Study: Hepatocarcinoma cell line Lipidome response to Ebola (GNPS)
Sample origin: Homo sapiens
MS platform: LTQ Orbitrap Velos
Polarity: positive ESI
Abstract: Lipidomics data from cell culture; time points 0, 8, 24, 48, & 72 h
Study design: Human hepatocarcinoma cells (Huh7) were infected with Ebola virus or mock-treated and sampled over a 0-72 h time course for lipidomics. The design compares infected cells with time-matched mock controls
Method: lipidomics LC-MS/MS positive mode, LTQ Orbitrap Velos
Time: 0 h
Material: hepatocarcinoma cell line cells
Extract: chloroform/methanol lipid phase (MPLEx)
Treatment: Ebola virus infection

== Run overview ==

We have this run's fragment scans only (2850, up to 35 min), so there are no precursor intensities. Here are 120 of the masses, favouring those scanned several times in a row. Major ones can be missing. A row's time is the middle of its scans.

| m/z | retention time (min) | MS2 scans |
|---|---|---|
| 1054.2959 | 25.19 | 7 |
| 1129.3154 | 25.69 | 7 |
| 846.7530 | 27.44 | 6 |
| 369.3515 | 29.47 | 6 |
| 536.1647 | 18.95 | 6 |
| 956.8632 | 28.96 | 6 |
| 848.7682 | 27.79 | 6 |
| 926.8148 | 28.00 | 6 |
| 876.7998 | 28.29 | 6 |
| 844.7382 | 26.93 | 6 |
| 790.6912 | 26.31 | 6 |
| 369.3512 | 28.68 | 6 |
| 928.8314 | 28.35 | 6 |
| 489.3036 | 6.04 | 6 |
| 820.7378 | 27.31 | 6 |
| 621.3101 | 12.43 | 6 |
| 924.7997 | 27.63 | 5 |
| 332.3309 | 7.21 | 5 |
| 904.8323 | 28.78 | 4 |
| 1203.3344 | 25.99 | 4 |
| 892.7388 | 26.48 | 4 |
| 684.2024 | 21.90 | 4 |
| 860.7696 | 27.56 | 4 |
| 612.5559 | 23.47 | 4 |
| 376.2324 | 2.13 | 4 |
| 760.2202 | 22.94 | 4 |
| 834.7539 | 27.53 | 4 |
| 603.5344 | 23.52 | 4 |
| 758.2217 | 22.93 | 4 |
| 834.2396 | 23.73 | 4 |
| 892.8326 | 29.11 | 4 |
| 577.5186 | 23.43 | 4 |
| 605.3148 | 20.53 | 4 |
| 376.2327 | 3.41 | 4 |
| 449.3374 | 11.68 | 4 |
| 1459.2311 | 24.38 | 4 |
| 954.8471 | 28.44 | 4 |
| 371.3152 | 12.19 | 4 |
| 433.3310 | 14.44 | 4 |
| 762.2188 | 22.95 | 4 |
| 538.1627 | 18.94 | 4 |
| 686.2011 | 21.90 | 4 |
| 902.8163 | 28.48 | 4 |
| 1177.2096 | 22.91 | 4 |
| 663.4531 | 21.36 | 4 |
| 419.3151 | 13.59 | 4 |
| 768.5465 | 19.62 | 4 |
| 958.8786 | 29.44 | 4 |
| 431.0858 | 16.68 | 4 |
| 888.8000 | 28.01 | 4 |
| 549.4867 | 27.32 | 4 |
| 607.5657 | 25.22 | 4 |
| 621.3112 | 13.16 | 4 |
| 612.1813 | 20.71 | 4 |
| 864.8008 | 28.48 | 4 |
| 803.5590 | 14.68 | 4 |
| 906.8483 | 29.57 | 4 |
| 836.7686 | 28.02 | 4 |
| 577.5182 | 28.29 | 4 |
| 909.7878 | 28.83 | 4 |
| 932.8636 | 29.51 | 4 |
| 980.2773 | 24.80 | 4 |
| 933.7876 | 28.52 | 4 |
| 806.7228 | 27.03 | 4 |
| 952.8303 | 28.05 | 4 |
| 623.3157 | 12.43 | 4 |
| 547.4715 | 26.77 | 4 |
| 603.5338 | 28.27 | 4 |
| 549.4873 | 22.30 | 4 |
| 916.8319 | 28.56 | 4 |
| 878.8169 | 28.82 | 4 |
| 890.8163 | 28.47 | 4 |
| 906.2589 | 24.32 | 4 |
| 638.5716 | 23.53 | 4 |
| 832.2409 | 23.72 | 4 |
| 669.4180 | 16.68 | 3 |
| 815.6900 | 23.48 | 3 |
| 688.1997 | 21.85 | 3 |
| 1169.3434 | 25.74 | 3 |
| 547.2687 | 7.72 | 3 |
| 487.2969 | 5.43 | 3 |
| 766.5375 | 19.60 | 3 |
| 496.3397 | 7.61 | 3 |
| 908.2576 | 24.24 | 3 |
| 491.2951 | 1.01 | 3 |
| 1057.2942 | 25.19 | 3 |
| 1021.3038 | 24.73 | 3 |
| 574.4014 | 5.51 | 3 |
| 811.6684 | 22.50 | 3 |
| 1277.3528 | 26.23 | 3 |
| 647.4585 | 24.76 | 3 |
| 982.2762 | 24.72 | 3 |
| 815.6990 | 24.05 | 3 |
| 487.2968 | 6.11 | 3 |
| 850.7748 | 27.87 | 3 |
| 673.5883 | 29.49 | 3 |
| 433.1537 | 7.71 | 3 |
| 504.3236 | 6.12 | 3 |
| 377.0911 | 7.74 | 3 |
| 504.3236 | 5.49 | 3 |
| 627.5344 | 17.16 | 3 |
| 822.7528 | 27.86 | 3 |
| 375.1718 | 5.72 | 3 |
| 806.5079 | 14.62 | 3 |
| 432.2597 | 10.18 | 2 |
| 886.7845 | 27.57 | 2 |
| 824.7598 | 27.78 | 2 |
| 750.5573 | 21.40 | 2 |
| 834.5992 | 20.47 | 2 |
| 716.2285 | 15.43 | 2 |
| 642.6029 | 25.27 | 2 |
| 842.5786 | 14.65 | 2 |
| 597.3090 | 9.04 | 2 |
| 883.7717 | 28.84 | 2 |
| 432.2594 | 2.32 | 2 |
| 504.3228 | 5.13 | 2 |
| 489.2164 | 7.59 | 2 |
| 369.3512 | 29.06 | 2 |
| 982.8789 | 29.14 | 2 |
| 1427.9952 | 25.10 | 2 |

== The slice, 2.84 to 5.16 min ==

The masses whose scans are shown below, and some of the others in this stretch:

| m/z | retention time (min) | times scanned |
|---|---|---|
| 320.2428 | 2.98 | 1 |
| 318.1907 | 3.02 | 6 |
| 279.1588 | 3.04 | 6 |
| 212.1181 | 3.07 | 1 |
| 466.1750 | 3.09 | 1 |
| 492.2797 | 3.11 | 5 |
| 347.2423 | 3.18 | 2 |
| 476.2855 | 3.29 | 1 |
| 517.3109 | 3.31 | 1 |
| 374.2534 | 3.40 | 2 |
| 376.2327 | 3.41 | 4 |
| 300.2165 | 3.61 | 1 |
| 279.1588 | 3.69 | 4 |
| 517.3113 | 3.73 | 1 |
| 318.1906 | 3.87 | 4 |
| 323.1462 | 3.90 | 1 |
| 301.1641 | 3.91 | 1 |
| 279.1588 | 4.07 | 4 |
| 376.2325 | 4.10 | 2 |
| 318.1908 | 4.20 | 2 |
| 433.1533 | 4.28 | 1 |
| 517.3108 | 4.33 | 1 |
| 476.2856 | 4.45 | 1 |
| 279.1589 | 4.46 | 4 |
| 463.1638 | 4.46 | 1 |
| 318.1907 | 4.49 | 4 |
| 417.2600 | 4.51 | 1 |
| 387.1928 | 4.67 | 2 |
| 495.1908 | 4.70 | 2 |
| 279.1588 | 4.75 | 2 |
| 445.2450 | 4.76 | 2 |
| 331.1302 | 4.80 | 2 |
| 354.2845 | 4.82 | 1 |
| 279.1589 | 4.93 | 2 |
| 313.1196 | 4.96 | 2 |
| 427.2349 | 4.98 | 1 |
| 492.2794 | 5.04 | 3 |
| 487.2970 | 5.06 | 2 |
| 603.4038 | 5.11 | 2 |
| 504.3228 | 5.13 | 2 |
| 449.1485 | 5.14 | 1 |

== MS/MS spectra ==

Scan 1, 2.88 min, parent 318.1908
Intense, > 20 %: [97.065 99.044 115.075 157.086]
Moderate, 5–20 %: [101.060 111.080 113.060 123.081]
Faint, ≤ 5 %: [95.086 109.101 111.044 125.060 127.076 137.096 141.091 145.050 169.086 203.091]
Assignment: Ion formula C15H28NO6+; adduct and structure open. (p = 0.98).
Peak assignments: 95.086 C7H11+ | 97.065 C6H9O+ | 99.044 C5H7O2+ | 101.060 C5H9O2+ | 111.080 C7H11O+ | 113.060 C6H9O2+ | 115.075 C6H11O2+ | 123.081 C8H11O+ | 141.091 C8H13O2+ | 157.086 C8H13O3+ | 169.086 C9H13O3+

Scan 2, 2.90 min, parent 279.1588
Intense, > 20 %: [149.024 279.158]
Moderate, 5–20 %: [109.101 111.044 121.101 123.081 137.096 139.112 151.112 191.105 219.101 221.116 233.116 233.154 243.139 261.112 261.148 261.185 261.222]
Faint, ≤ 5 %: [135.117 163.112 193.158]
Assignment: Ion formula C16H23O4+; adduct and structure open. (p = 1.00).
Peak assignments: 109.101 C8H13+ | 111.044 C6H7O2+ | 121.101 C9H13+ | 123.081 C8H11O+ | 135.117 C10H15+ | 137.096 C9H13O+ | 139.112 C9H15O+ | 149.024 C8H5O3+ | 151.112 C10H15O+ | 163.112 C11H15O+ | 193.158 C13H21O+ (loss of C3H2O3) | 219.101 C13H15O3+ (loss of C3H8O) | 233.154 C15H21O2+ (loss of CH2O2) | 243.139 C16H19O2+ (loss of 2 H2O) | 261.148 C16H21O3+ (loss of H2O) | 279.158 C16H23O4+ (precursor)

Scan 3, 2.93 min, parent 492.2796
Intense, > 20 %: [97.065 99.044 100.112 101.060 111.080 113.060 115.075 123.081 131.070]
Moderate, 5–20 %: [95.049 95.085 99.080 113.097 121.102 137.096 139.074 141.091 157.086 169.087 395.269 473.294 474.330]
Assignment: Ion formula C23H42NO10+; adduct and structure open. (p = 0.95).
Peak assignments: 95.049 C6H7O+ | 95.085 C7H11+ | 97.065 C6H9O+ | 99.044 C5H7O2+ | 99.080 C6H11O+ | 101.060 C5H9O2+ | 111.080 C7H11O+ | 113.060 C6H9O2+ | 113.097 C7H13O+ | 115.075 C6H11O2+ | 121.102 C9H13+ | 123.081 C8H11O+ | 131.070 C6H11O3+ | 137.096 C9H13O+ | 141.091 C8H13O2+ | 157.086 C8H13O3+ | 169.087 C9H13O3+

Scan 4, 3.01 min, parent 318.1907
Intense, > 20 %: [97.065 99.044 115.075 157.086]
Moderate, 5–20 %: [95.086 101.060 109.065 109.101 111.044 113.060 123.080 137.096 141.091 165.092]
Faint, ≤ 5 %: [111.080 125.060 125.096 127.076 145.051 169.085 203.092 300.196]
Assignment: Ion formula C15H28NO6+; adduct and structure open. (p = 0.98).
Peak assignments: 95.086 C7H11+ | 97.065 C6H9O+ | 99.044 C5H7O2+ | 101.060 C5H9O2+ | 109.065 C7H9O+ | 109.101 C8H13+ | 111.044 C6H7O2+ | 113.060 C6H9O2+ | 115.075 C6H11O2+ | 123.080 C8H11O+ | 125.060 C7H9O2+ | 137.096 C9H13O+ | 141.091 C8H13O2+ | 157.086 C8H13O3+ | 165.092 C10H13O2+ | 169.085 C9H13O3+

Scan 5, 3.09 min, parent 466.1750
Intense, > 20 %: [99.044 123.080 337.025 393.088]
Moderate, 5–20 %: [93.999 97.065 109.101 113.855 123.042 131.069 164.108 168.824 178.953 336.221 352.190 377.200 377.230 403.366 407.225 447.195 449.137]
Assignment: Small ions: 123.080 C8H11O+, 109.101 C8H13+, 99.044 C5H7O2+, 97.065 C6H9O+. No confident formula. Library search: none.

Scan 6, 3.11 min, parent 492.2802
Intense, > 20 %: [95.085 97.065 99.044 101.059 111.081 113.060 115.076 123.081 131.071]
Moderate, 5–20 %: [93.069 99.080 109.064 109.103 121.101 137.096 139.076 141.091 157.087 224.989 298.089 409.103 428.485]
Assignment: Ion formula C23H42NO10+; adduct and structure open. (p = 0.95).
Peak assignments: 93.069 C7H9+ | 95.085 C7H11+ | 97.065 C6H9O+ | 99.044 C5H7O2+ | 99.080 C6H11O+ | 101.059 C5H9O2+ | 109.064 C7H9O+ | 111.081 C7H11O+ | 113.060 C6H9O2+ | 115.076 C6H11O2+ | 121.101 C9H13+ | 123.081 C8H11O+ | 131.071 C6H11O3+ | 137.096 C9H13O+ | 139.076 C8H11O2+ | 141.091 C8H13O2+ | 157.087 C8H13O3+

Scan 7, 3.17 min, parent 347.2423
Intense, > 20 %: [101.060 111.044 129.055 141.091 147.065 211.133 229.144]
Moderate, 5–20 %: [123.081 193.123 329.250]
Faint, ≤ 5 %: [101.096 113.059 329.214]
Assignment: Likely formula C18H34O6 ([M+H]+, ion C18H35O6+). (p = 0.97). Class: Fatty Acyls.
Peak assignments: 101.060 C5H9O2+ | 101.096 C6H13O+ | 111.044 C6H7O2+ | 123.081 C8H11O+ | 129.055 C6H9O3+ | 141.091 C8H13O2+ | 147.065 C6H11O4+ | 229.144 C12H21O4+
Possible structures for C18H34O6 [M+H]+ (probability): bis(6-hydroxyhexyl) hexanedioate, O=C(CCCCC(=O)OCCCCCCO)OCCCCCCO: 0.08 | bis(3-hydroxyhexyl) hexanedioate, CCCC(O)CCOC(=O)CCCCC(=O)OCCC(O)CCC: 0.04 | bis(4-hydroxyhexyl) hexanedioate, CCC(O)CCCOC(=O)CCCCC(=O)OCCCC(O)CC: 0.03 | something else: 0.85

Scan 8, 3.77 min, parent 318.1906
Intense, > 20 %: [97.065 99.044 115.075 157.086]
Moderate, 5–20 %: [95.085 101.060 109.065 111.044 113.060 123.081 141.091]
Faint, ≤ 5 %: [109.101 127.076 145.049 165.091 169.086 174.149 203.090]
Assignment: Likely formula C15H24O6 ([M+NH4]+, ion C15H28NO6+). (p = 0.93).
Peak assignments: 95.085 C7H11+ | 97.065 C6H9O+ | 99.044 C5H7O2+ | 101.060 C5H9O2+ | 109.065 C7H9O+ | 109.101 C8H13+ | 111.044 C6H7O2+ | 113.060 C6H9O2+ | 115.075 C6H11O2+ | 123.081 C8H11O+ | 127.076 C7H11O2+ | 141.091 C8H13O2+ | 145.049 C6H9O4+ | 157.086 C8H13O3+ | 169.086 C9H13O3+

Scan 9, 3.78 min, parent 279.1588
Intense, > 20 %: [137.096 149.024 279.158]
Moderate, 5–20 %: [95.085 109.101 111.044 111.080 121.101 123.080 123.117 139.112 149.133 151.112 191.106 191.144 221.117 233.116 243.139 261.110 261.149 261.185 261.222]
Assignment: Likely formula C16H22O4 ([M+H]+, ion C16H23O4+). (p = 0.91). Class: Benzene and substituted derivatives.
Peak assignments: 95.085 C7H11+ | 109.101 C8H13+ | 111.044 C6H7O2+ | 111.080 C7H11O+ | 121.101 C9H13+ | 123.080 C8H11O+ | 123.117 C9H15+ | 137.096 C9H13O+ | 139.112 C9H15O+ | 149.024 C8H5O3+ | 149.133 C11H17+ | 151.112 C10H15O+ | 191.144 C13H19O+ (loss of C3H4O3) | 221.117 C13H17O3+ (loss of C3H6O) | 243.139 C16H19O2+ (loss of 2 H2O) | 261.149 C16H21O3+ (loss of H2O) | 279.158 C16H23O4+ (precursor)

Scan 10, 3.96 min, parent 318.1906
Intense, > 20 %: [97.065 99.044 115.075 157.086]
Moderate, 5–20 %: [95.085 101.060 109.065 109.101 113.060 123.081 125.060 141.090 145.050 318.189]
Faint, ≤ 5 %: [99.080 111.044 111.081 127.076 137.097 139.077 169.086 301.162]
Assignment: Ion formula C15H28NO6+; adduct and structure open. (p = 0.98).
Peak assignments: 95.085 C7H11+ | 97.065 C6H9O+ | 99.044 C5H7O2+ | 101.060 C5H9O2+ | 109.065 C7H9O+ | 109.101 C8H13+ | 111.044 C6H7O2+ | 111.081 C7H11O+ | 113.060 C6H9O2+ | 115.075 C6H11O2+ | 123.081 C8H11O+ | 125.060 C7H9O2+ | 127.076 C7H11O2+ | 141.090 C8H13O2+ | 145.050 C6H9O4+ | 157.086 C8H13O3+ | 169.086 C9H13O3+ | 318.189 C15H28NO6+ (precursor)

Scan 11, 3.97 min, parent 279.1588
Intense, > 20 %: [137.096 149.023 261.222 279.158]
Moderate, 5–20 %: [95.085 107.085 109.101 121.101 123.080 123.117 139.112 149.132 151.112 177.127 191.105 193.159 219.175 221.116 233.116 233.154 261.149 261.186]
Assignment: Likely formula C16H22O4 ([M+H]+, ion C16H23O4+). (p = 0.90).
Peak assignments: 95.085 C7H11+ | 107.085 C8H11+ | 109.101 C8H13+ | 121.101 C9H13+ | 123.080 C8H11O+ | 123.117 C9H15+ | 137.096 C9H13O+ | 139.112 C9H15O+ | 149.023 C8H5O3+ | 149.132 C11H17+ | 151.112 C10H15O+ | 177.127 C12H17O+ | 193.159 C13H21O+ (loss of C3H2O3) | 233.154 C15H21O2+ (loss of CH2O2) | 261.149 C16H21O3+ (loss of H2O) | 279.158 C16H23O4+ (precursor)

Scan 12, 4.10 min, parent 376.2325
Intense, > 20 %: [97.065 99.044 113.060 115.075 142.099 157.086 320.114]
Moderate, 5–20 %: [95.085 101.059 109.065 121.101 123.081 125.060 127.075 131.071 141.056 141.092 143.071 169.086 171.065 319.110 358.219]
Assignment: Likely formula C18H30O7 ([M+NH4]+, ion C18H34NO7+). (p = 0.78).
Peak assignments: 95.085 C7H11+ | 97.065 C6H9O+ | 99.044 C5H7O2+ | 101.059 C5H9O2+ | 109.065 C7H9O+ | 113.060 C6H9O2+ | 115.075 C6H11O2+ | 121.101 C9H13+ | 123.081 C8H11O+ | 125.060 C7H9O2+ | 127.075 C7H11O2+ | 131.071 C6H11O3+ | 141.056 C7H9O3+ | 141.092 C8H13O2+ | 143.071 C7H11O3+ | 157.086 C8H13O3+ | 169.086 C9H13O3+ | 171.065 C8H11O4+

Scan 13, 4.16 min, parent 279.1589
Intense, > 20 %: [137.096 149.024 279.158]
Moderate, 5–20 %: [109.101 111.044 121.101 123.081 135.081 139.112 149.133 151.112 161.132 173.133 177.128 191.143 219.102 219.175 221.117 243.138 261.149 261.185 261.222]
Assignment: Ion formula C16H23O4+; adduct and structure open. (p = 1.00).
Peak assignments: 109.101 C8H13+ | 111.044 C6H7O2+ | 121.101 C9H13+ | 123.081 C8H11O+ | 135.081 C9H11O+ | 137.096 C9H13O+ | 139.112 C9H15O+ | 149.024 C8H5O3+ | 149.133 C11H17+ | 151.112 C10H15O+ | 161.132 C12H17+ | 173.133 C13H17+ | 177.128 C12H17O+ | 191.143 C13H19O+ (loss of C3H4O3) | 219.102 C13H15O3+ (loss of C3H8O) | 221.117 C13H17O3+ (loss of C3H6O) | 243.138 C16H19O2+ (loss of 2 H2O) | 261.149 C16H21O3+ (loss of H2O) | 279.158 C16H23O4+ (precursor)

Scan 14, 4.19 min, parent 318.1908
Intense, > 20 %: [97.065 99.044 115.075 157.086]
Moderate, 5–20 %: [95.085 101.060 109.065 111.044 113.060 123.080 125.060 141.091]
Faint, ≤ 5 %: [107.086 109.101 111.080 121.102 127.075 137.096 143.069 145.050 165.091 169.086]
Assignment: Ion formula C15H28NO6+; adduct and structure open. (p = 0.98).
Peak assignments: 95.085 C7H11+ | 97.065 C6H9O+ | 99.044 C5H7O2+ | 101.060 C5H9O2+ | 109.065 C7H9O+ | 111.044 C6H7O2+ | 111.080 C7H11O+ | 113.060 C6H9O2+ | 115.075 C6H11O2+ | 123.080 C8H11O+ | 125.060 C7H9O2+ | 127.075 C7H11O2+ | 137.096 C9H13O+ | 141.091 C8H13O2+ | 157.086 C8H13O3+ | 165.091 C10H13O2+ | 169.086 C9H13O3+

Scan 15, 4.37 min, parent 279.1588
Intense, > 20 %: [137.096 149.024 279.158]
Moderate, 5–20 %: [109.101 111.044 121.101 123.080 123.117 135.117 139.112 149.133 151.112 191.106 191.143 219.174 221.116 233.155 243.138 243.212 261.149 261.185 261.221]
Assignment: Ion formula C16H23O4+; adduct and structure open. (p = 1.00). Class: Benzene and substituted derivatives.
Peak assignments: 109.101 C8H13+ | 111.044 C6H7O2+ | 121.101 C9H13+ | 123.080 C8H11O+ | 123.117 C9H15+ | 135.117 C10H15+ | 137.096 C9H13O+ | 139.112 C9H15O+ | 149.024 C8H5O3+ | 149.133 C11H17+ | 151.112 C10H15O+ | 191.143 C13H19O+ (loss of C3H4O3) | 233.155 C15H21O2+ (loss of CH2O2) | 243.138 C16H19O2+ (loss of 2 H2O) | 261.149 C16H21O3+ (loss of H2O) | 279.158 C16H23O4+ (precursor)

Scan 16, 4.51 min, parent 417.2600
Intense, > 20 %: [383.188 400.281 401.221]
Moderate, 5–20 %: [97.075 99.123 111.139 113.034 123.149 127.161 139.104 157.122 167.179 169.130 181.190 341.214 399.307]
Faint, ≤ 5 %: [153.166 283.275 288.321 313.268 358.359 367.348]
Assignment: Small ions: 167.179 C12H23+, 157.122 C9H17O2+, 113.034 C4H5N2O2+. No confident formula. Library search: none.

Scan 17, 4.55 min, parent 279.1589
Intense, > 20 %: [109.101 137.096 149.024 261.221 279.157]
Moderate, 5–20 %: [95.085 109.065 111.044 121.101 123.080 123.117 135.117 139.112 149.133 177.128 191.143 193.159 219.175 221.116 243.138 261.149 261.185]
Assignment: Ion formula C16H23O4+; adduct and structure open. (p = 1.00).
Peak assignments: 95.085 C7H11+ | 109.065 C7H9O+ | 109.101 C8H13+ | 111.044 C6H7O2+ | 121.101 C9H13+ | 123.080 C8H11O+ | 123.117 C9H15+ | 135.117 C10H15+ | 137.096 C9H13O+ | 139.112 C9H15O+ | 149.024 C8H5O3+ | 149.133 C11H17+ | 177.128 C12H17O+ | 191.143 C13H19O+ (loss of C3H4O3) | 193.159 C13H21O+ (loss of C3H2O3) | 243.138 C16H19O2+ (loss of 2 H2O) | 261.149 C16H21O3+ (loss of H2O) | 279.157 C16H23O4+ (precursor)

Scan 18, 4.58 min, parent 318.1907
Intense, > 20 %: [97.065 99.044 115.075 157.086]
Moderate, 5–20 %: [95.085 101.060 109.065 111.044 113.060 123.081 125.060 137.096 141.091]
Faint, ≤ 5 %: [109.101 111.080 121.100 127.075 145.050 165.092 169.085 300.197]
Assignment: Likely formula C15H24O6 ([M+NH4]+, ion C15H28NO6+). (p = 0.93).
Peak assignments: 95.085 C7H11+ | 97.065 C6H9O+ | 99.044 C5H7O2+ | 101.060 C5H9O2+ | 109.065 C7H9O+ | 109.101 C8H13+ | 111.044 C6H7O2+ | 111.080 C7H11O+ | 113.060 C6H9O2+ | 115.075 C6H11O2+ | 123.081 C8H11O+ | 125.060 C7H9O2+ | 127.075 C7H11O2+ | 137.096 C9H13O+ | 141.091 C8H13O2+ | 157.086 C8H13O3+ | 169.085 C9H13O3+

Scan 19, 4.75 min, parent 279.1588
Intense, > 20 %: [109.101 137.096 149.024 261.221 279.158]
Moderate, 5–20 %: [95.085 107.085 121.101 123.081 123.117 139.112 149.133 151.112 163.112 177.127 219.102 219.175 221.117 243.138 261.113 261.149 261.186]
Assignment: Ion formula C16H23O4+; adduct and structure open. (p = 1.00). Class: Benzene and substituted derivatives.
Peak assignments: 95.085 C7H11+ | 107.085 C8H11+ | 109.101 C8H13+ | 121.101 C9H13+ | 123.081 C8H11O+ | 123.117 C9H15+ | 137.096 C9H13O+ | 139.112 C9H15O+ | 149.024 C8H5O3+ | 149.133 C11H17+ | 151.112 C10H15O+ | 163.112 C11H15O+ | 177.127 C12H17O+ | 219.102 C13H15O3+ (loss of C3H8O) | 221.117 C13H17O3+ (loss of C3H6O) | 243.138 C16H19O2+ (loss of 2 H2O) | 261.149 C16H21O3+ (loss of H2O) | 279.158 C16H23O4+ (precursor)

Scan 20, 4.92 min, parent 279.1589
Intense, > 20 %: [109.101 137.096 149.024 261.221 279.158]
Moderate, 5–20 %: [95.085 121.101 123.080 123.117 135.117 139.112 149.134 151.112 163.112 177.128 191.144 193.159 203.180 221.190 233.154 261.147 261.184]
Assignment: Likely formula C16H22O4 ([M+H]+, ion C16H23O4+). (p = 0.92). Class: Benzene and substituted derivatives.
Peak assignments: 95.085 C7H11+ | 109.101 C8H13+ | 121.101 C9H13+ | 123.080 C8H11O+ | 123.117 C9H15+ | 135.117 C10H15+ | 137.096 C9H13O+ | 139.112 C9H15O+ | 149.024 C8H5O3+ | 149.134 C11H17+ | 151.112 C10H15O+ | 163.112 C11H15O+ | 177.128 C12H17O+ | 191.144 C13H19O+ (loss of C3H4O3) | 193.159 C13H21O+ (loss of C3H2O3) | 233.154 C15H21O2+ (loss of CH2O2) | 279.158 C16H23O4+ (precursor)

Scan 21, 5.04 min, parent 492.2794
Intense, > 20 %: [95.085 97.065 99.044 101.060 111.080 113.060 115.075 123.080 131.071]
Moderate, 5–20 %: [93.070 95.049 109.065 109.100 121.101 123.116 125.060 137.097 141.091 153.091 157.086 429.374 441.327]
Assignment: Ion formula C23H42NO10+; adduct and structure open. (p = 0.95).
Peak assignments: 93.070 C7H9+ | 95.049 C6H7O+ | 95.085 C7H11+ | 97.065 C6H9O+ | 99.044 C5H7O2+ | 101.060 C5H9O2+ | 109.065 C7H9O+ | 111.080 C7H11O+ | 113.060 C6H9O2+ | 115.075 C6H11O2+ | 121.101 C9H13+ | 123.080 C8H11O+ | 123.116 C9H15+ | 125.060 C7H9O2+ | 131.071 C6H11O3+ | 137.097 C9H13O+ | 141.091 C8H13O2+ | 153.091 C9H13O2+ | 157.086 C8H13O3+

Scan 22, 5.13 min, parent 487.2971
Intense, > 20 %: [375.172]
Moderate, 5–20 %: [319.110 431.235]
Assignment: [M+H]+ of C29H43O4P; best candidate, uncertain: CC(C)(C)c1cc2c(c(C(C)(C)C)c1)OP(=O)(O)Oc1c(cc(C(C)(C)C)cc1C(C)(C)C)C2. (p = 0.54). Class: Organic phosphoric acids and derivatives.
Peak assignments: 319.110 C17H20O4P+ | 375.172 C21H28O4P+ | 431.235 C25H36O4P+ (loss of C4H8)
Possible structures for C29H43O4P [M+H]+ (probability): CC(C)(C)c1cc2c(c(C(C)(C)C)c1)OP(=O)(O)Oc1c(cc(C(C)(C)C)cc1C(C)(C)C)C2: 0.54 | CC(C)(C)c1ccc2c(C(C)(C)C)c1Cc1c(C(C)(C)C)ccc(c1C(C)(C)C)OP(=O)(O)O2: 0.04 | COP1(=O)Oc2c(cc(C(C)(C)C)cc2C(C)(C)C)-c2cc(C(C)(C)C)cc(C(C)(C)C)c2O1: 0.04 | CC(C)(C)c1cc2c(c(C(C)(C)C)c1)Cc1c(cc(C(C)(C)C)cc1C(C)(C)C)OP(=O)(O)O2: 0.04 | something else: 0.34

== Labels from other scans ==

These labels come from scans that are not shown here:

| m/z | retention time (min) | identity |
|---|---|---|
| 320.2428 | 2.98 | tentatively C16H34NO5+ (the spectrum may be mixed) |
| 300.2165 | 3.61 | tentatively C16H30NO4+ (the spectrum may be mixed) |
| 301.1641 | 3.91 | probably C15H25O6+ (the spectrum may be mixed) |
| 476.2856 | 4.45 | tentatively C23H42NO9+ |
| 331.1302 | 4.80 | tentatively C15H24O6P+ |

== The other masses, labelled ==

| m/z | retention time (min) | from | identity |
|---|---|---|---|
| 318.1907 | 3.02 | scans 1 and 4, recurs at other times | C15H28NO6+ (perhaps background, or a peak's tail) |
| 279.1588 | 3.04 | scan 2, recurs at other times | C16H23O4+ (perhaps background, or a peak's tail) |
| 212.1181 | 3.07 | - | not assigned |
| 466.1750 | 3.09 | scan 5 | not assigned |
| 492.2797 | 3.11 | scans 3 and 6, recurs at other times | C23H42NO10+ (perhaps background, or a peak's tail) |
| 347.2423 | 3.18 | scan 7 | probably C18H34O6 [M+H]+ |
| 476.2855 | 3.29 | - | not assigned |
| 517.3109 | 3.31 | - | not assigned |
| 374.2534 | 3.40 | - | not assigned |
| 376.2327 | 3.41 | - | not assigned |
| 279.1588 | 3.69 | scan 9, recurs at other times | probably C16H22O4 [M+H]+ (perhaps background, or a peak's tail) |
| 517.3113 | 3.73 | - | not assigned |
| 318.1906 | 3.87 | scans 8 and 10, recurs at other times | probably C15H24O6 [M+NH4]+ (perhaps background, or a peak's tail) |
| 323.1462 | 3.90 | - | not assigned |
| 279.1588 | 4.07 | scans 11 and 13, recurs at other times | probably C16H22O4 [M+H]+ (perhaps background, or a peak's tail) |
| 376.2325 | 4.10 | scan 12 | probably C18H30O7 [M+NH4]+ |
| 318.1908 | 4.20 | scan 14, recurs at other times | C15H28NO6+ (perhaps background, or a peak's tail) |
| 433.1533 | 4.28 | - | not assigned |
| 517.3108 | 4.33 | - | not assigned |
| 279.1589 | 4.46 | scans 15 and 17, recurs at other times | C16H23O4+ (perhaps background, or a peak's tail) |
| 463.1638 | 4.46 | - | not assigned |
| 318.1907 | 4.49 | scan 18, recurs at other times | probably C15H24O6 [M+NH4]+ (perhaps background, or a peak's tail) |
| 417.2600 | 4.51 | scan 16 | not assigned |
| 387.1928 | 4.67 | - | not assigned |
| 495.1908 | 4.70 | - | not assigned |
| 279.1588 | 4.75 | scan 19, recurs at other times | C16H23O4+ (perhaps background, or a peak's tail) |
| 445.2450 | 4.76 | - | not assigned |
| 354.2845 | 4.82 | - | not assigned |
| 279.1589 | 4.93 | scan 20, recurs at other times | probably C16H22O4 [M+H]+ (perhaps background, or a peak's tail) |
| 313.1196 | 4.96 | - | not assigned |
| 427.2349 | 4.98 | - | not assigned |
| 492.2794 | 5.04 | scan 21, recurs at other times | C23H42NO10+ (perhaps background, or a peak's tail) |
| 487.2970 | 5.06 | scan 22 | tentatively CC(C)(C)c1cc2c(c(C(C)(C)C)c1)OP(=O)(O)Oc1c(cc(C(C)(C)C)cc1C(C)(C)C)C2, C29H43O4P [M+H]+, usually a lab contaminant |
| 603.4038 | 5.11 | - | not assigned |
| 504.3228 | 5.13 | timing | probably [M+NH4]+ of the molecule that gives 487.2970 (C29H43O4P), usually a lab contaminant |
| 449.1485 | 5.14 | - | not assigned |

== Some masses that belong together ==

- At 5.06 min, 2 masses probably come from one molecule, tentatively CC(C)(C)c1cc2c(c(C(C)(C)C)c1)OP(=O)(O)Oc1c(cc(C(C)(C)C)cc1C(C)(C)C)C2 (C29H43O4P), usually a lab contaminant: 487.2970 [M+H]+ and 504.3228 [M+NH4]+.